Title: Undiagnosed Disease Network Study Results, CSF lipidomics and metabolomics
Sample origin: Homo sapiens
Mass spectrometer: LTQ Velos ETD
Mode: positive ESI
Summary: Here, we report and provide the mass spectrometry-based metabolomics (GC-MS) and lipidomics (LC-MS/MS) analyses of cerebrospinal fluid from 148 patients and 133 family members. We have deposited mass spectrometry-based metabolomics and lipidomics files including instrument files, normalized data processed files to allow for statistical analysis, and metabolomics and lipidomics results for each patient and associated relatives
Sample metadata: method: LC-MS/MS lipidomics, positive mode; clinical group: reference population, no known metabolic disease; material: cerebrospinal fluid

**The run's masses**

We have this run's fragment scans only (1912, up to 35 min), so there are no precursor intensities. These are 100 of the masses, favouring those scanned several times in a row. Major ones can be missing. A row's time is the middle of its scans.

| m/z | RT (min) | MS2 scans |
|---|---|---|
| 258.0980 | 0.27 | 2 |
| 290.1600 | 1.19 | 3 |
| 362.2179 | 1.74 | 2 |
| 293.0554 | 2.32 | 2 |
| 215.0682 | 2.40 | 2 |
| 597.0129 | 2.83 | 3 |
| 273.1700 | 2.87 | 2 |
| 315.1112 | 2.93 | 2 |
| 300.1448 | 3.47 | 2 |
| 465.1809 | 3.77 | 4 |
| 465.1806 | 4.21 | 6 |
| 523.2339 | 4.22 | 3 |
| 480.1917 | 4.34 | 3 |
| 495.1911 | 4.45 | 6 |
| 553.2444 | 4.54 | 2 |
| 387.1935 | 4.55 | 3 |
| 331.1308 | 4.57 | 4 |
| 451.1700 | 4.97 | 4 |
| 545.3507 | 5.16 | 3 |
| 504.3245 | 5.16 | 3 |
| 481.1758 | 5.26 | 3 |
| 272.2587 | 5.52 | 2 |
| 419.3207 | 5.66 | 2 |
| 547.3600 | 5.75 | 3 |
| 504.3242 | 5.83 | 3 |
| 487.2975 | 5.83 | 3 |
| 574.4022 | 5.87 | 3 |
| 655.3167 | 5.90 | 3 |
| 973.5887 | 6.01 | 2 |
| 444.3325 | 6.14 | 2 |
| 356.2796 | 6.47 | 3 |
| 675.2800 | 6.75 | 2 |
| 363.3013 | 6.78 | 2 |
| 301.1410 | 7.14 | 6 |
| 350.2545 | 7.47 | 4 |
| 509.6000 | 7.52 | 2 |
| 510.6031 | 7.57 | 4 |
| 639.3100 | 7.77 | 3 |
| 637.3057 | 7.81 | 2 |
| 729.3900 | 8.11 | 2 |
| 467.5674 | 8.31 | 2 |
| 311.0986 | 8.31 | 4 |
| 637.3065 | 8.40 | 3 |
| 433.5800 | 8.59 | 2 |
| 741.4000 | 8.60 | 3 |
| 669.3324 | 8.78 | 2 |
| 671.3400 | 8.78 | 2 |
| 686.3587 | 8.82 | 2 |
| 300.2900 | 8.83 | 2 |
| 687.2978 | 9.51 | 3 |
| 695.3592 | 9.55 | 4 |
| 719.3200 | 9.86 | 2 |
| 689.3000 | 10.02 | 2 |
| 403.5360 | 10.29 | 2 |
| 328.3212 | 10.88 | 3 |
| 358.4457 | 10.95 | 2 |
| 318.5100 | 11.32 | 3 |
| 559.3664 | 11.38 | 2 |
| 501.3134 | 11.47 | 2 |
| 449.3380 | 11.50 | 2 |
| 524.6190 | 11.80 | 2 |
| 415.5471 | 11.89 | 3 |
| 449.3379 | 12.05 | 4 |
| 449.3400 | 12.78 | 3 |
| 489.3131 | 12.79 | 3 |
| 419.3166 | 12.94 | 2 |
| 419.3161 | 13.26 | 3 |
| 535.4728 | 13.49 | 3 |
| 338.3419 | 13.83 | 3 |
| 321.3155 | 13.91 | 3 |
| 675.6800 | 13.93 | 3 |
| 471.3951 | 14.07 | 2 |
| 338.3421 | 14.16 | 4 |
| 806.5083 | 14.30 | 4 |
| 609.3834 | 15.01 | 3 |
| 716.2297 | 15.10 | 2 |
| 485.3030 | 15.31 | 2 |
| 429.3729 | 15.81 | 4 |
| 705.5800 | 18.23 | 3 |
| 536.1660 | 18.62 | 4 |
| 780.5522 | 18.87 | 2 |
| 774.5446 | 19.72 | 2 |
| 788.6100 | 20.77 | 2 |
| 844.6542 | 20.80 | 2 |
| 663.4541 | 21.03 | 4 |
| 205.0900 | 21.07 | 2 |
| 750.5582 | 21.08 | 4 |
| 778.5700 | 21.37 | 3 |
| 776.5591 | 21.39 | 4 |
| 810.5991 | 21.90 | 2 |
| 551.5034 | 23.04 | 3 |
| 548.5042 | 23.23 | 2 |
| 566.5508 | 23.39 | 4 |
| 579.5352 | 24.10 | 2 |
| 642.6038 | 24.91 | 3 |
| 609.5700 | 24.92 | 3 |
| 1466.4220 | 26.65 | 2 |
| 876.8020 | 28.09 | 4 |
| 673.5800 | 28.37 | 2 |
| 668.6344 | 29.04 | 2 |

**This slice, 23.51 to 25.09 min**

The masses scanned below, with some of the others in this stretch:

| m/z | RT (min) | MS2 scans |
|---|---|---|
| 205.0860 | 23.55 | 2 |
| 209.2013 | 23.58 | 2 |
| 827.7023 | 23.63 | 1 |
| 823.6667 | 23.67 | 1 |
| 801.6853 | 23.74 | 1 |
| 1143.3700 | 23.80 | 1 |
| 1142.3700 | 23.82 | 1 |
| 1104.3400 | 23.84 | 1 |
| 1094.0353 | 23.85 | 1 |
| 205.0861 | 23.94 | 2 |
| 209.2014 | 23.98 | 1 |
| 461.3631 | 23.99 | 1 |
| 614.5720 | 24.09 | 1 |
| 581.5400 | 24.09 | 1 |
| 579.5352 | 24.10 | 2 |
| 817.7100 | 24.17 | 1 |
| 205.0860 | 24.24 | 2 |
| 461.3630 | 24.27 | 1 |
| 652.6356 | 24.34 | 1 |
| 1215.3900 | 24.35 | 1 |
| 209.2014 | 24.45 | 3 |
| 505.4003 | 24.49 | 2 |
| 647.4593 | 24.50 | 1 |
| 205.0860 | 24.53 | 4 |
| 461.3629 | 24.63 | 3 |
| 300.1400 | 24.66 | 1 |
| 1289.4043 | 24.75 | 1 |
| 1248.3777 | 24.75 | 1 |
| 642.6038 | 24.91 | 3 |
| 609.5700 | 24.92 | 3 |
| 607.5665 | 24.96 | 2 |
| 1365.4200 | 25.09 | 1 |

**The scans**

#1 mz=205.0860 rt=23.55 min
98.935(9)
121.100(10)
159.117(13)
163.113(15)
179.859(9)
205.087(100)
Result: Best ion formula, uncertain: C12H13O3+. This scan alone may not settle the call.

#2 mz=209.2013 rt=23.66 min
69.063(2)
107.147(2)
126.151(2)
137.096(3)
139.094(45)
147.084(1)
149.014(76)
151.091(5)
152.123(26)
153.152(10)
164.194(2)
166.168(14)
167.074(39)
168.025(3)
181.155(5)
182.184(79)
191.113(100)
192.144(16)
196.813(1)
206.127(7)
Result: Ion formula C13H25N2+; adduct and structure open. This scan alone may not settle the call. Some main peaks are unassigned, so the spectrum may be mixed.

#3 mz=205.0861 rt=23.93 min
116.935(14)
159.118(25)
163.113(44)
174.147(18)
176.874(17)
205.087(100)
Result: Ion formula C12H13O3+; adduct and structure open. This scan alone may not settle the call.

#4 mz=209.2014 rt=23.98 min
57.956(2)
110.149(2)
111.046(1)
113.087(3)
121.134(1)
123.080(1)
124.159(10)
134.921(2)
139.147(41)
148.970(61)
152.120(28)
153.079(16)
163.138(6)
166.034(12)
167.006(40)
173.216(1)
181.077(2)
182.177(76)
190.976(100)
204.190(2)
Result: Best ion formula, uncertain: C13H25N2+. This scan alone may not settle the call. Some main peaks are unassigned, so the spectrum may be mixed.

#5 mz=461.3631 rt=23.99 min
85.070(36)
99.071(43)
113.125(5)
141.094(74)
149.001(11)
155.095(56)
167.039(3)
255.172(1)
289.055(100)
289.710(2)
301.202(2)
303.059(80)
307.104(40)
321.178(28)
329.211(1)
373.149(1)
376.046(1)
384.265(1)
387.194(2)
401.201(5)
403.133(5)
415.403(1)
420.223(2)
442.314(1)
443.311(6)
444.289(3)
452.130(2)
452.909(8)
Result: Best ion formula, uncertain: C29H49O4+. This scan alone may not settle the call. Some main peaks are unassigned, so the spectrum may be mixed.

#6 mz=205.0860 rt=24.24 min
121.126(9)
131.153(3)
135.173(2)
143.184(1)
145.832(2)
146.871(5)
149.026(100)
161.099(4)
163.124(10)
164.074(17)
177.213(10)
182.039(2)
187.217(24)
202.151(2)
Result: Best ion formula, uncertain: C12H13O3+. Some main peaks are unassigned, so the spectrum may be mixed.

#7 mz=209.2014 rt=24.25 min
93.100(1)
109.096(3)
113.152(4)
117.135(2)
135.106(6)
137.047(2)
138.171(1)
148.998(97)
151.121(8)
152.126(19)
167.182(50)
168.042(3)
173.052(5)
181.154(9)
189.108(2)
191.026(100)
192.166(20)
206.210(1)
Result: Ion formula C13H25N2+; adduct and structure open. This scan alone may not settle the call.

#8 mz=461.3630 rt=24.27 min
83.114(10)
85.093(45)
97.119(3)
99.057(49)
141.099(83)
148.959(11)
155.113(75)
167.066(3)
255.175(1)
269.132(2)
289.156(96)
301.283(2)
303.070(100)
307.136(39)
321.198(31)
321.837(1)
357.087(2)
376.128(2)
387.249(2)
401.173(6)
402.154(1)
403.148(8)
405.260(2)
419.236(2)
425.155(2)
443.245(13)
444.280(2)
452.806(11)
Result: Ion formula C29H49O4+; adduct and structure open. This scan alone may not settle the call. Some main peaks are unassigned, so the spectrum may be mixed.

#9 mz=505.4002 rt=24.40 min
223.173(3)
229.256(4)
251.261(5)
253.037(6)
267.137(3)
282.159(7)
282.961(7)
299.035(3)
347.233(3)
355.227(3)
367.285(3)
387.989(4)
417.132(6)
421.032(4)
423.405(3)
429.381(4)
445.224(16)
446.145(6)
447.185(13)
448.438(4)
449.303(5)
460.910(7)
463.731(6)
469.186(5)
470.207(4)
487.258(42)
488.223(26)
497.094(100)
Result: Best ion formula, uncertain: C30H53N2O4+. This scan alone may not settle the call. Some main peaks are unassigned, so the spectrum may be mixed.

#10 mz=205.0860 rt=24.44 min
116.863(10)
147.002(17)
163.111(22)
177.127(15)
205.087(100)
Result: Best ion formula, uncertain: C12H13O3+.

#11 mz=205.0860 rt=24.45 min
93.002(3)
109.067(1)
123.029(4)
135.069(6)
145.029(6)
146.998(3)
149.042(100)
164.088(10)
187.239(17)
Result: Best ion formula, uncertain: C12H13O3+. This scan alone may not settle the call. Some main peaks are unassigned, so the spectrum may be mixed.

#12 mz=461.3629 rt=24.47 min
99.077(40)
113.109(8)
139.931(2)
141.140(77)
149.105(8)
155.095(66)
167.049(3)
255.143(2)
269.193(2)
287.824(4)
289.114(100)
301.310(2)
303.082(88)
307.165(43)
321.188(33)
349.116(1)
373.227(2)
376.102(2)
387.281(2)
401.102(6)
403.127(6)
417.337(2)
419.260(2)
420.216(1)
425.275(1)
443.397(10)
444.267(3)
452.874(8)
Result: Ion formula C29H49O4+; adduct and structure open. This scan alone may not settle the call. Some main peaks are unassigned, so the spectrum may be mixed.

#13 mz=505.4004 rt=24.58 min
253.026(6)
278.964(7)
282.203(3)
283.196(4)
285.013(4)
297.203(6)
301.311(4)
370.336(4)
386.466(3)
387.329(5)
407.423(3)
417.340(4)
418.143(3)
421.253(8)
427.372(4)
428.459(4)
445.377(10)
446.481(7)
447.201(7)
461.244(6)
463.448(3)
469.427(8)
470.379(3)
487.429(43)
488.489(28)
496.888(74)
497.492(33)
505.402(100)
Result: Best ion formula, uncertain: C30H53N2O4+. This scan alone may not settle the call.

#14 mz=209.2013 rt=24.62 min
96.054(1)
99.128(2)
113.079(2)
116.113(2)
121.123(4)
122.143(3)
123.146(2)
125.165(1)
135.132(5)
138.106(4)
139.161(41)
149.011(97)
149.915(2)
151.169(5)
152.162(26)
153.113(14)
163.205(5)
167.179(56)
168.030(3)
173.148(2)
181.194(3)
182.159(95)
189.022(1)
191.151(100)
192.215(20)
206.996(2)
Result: Ion formula C13H25N2+; adduct and structure open. This scan alone may not settle the call. Some main peaks are unassigned, so the spectrum may be mixed.

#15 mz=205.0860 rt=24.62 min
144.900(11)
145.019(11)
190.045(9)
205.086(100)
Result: Best ion formula, uncertain: C12H13O3+.

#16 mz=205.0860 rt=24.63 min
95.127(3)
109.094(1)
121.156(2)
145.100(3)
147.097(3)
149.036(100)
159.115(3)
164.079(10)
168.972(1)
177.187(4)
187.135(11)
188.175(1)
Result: Ion formula C12H13O3+; adduct and structure open. This scan alone may not settle the call. Some main peaks are unassigned, so the spectrum may be mixed.

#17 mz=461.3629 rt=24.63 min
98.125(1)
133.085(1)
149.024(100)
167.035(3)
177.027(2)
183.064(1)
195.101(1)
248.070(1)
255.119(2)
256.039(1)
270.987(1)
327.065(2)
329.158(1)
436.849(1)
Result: C29H49O4+; most likely C29H48O4 as [M+H]+. No structure assigned. Class: Benzene and substituted derivatives.
Candidates for C29H48O4 [M+H]+, with the chance of each:
  1-O-decyl 2-O-undecyl benzene-1,2-dicarboxylate, CCCCCCCCCCCOC(=O)c1ccccc1C(=O)OCCCCCCCCCC (0.16)
  2-henicosoxycarbonylbenzoic acid, CCCCCCCCCCCCCCCCCCCCCOC(=O)c1ccccc1C(=O)O (0.10)
  2-O-heptan-2-yl 1-O-tetradecyl benzene-1,2-dicarboxylate, CCCCCCCCCCCCCCOC(=O)c1ccccc1C(=O)OC(C)CCCCC (0.03)
  other (0.71)
Fragment ions:
  149.024: C8H5O3+

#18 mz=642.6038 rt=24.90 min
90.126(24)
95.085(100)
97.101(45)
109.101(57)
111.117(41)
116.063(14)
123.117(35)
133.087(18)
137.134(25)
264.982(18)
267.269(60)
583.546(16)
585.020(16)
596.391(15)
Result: C39H80NO5+; most likely C39H76O5 as [M+NH4]+. No structure assigned.
Fragment ions:
  95.085: C7H11+
  97.101: C7H13+
  109.101: C8H13+
  111.117: C8H15+
  116.063: C9H8+•
  123.117: C9H15+
  267.269: C18H35O+

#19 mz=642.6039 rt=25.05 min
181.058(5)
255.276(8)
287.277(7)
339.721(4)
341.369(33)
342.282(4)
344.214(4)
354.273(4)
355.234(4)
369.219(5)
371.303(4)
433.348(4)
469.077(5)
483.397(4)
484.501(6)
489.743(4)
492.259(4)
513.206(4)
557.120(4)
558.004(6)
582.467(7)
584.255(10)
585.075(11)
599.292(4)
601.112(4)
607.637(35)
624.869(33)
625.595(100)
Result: Best ion formula, uncertain: C39H80NO5+.

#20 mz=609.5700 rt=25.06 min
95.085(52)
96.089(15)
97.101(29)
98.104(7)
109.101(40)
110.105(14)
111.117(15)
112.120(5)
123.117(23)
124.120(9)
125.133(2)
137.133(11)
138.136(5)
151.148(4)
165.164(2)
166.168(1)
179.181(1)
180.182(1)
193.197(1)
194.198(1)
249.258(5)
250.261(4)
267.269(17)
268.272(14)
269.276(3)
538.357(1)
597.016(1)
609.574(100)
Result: Fragments with one fitting formula: 151.148 C11H19+, 137.133 C10H17+, 123.117 C9H15+, 111.117 C8H15+, 109.101 C8H13+, 97.101 C7H13+, 95.085 C7H11+. Candidate ion formulas, none certain: C41H73N2O+, score 0.12. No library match.

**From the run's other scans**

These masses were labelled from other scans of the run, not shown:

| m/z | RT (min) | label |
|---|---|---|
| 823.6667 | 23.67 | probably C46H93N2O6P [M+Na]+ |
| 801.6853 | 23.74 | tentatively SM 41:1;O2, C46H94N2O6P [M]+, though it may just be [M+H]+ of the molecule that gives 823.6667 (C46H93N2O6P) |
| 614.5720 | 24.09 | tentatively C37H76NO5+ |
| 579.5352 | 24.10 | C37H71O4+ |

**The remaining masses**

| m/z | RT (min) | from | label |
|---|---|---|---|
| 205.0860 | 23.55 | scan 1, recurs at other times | tentatively C12H13O3+ (perhaps background, or a peak's tail) |
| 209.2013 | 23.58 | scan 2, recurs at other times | probably C13H25N2+ (the spectrum may be mixed) (perhaps background, or a peak's tail) |
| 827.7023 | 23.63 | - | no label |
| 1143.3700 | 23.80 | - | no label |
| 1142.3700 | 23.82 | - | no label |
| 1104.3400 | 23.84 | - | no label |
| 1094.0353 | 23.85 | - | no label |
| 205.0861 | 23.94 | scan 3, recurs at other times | probably C12H13O3+ (perhaps background, or a peak's tail) |
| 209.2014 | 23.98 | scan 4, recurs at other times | tentatively C13H25N2+ (the spectrum may be mixed) (perhaps background, or a peak's tail) |
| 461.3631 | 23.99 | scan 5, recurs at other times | tentatively C29H49O4+ (the spectrum may be mixed) (perhaps background, or a peak's tail) |
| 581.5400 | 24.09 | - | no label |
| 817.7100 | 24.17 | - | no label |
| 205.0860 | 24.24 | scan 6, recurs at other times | tentatively C12H13O3+ (the spectrum may be mixed) (perhaps background, or a peak's tail) |
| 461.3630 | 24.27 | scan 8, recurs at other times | probably C29H49O4+ (the spectrum may be mixed) (perhaps background, or a peak's tail) |
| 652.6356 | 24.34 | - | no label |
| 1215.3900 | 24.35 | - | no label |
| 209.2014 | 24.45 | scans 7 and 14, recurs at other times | probably C13H25N2+ (perhaps background, or a peak's tail) |
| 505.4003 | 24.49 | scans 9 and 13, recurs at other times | tentatively C30H53N2O4+ (the spectrum may be mixed) (perhaps background, or a peak's tail) |
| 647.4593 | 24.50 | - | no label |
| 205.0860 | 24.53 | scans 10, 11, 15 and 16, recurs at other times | tentatively C12H13O3+ (perhaps background, or a peak's tail) |
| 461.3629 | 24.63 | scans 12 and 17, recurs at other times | probably C29H48O4 [M+H]+ (perhaps background, or a peak's tail) |
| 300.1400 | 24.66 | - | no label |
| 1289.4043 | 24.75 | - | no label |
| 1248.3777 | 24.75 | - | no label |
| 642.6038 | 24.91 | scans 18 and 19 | probably C39H76O5 [M+NH4]+ |
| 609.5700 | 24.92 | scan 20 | no label |
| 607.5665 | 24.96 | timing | probably [M+H-H2O]+ of the molecule that gives 642.6038 (C39H76O5) |
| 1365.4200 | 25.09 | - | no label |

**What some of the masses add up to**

- At 24.91 min, 2 masses probably come from one molecule, C39H76O5: 642.6038 [M+NH4]+ and 607.5665 [M+H-H2O]+.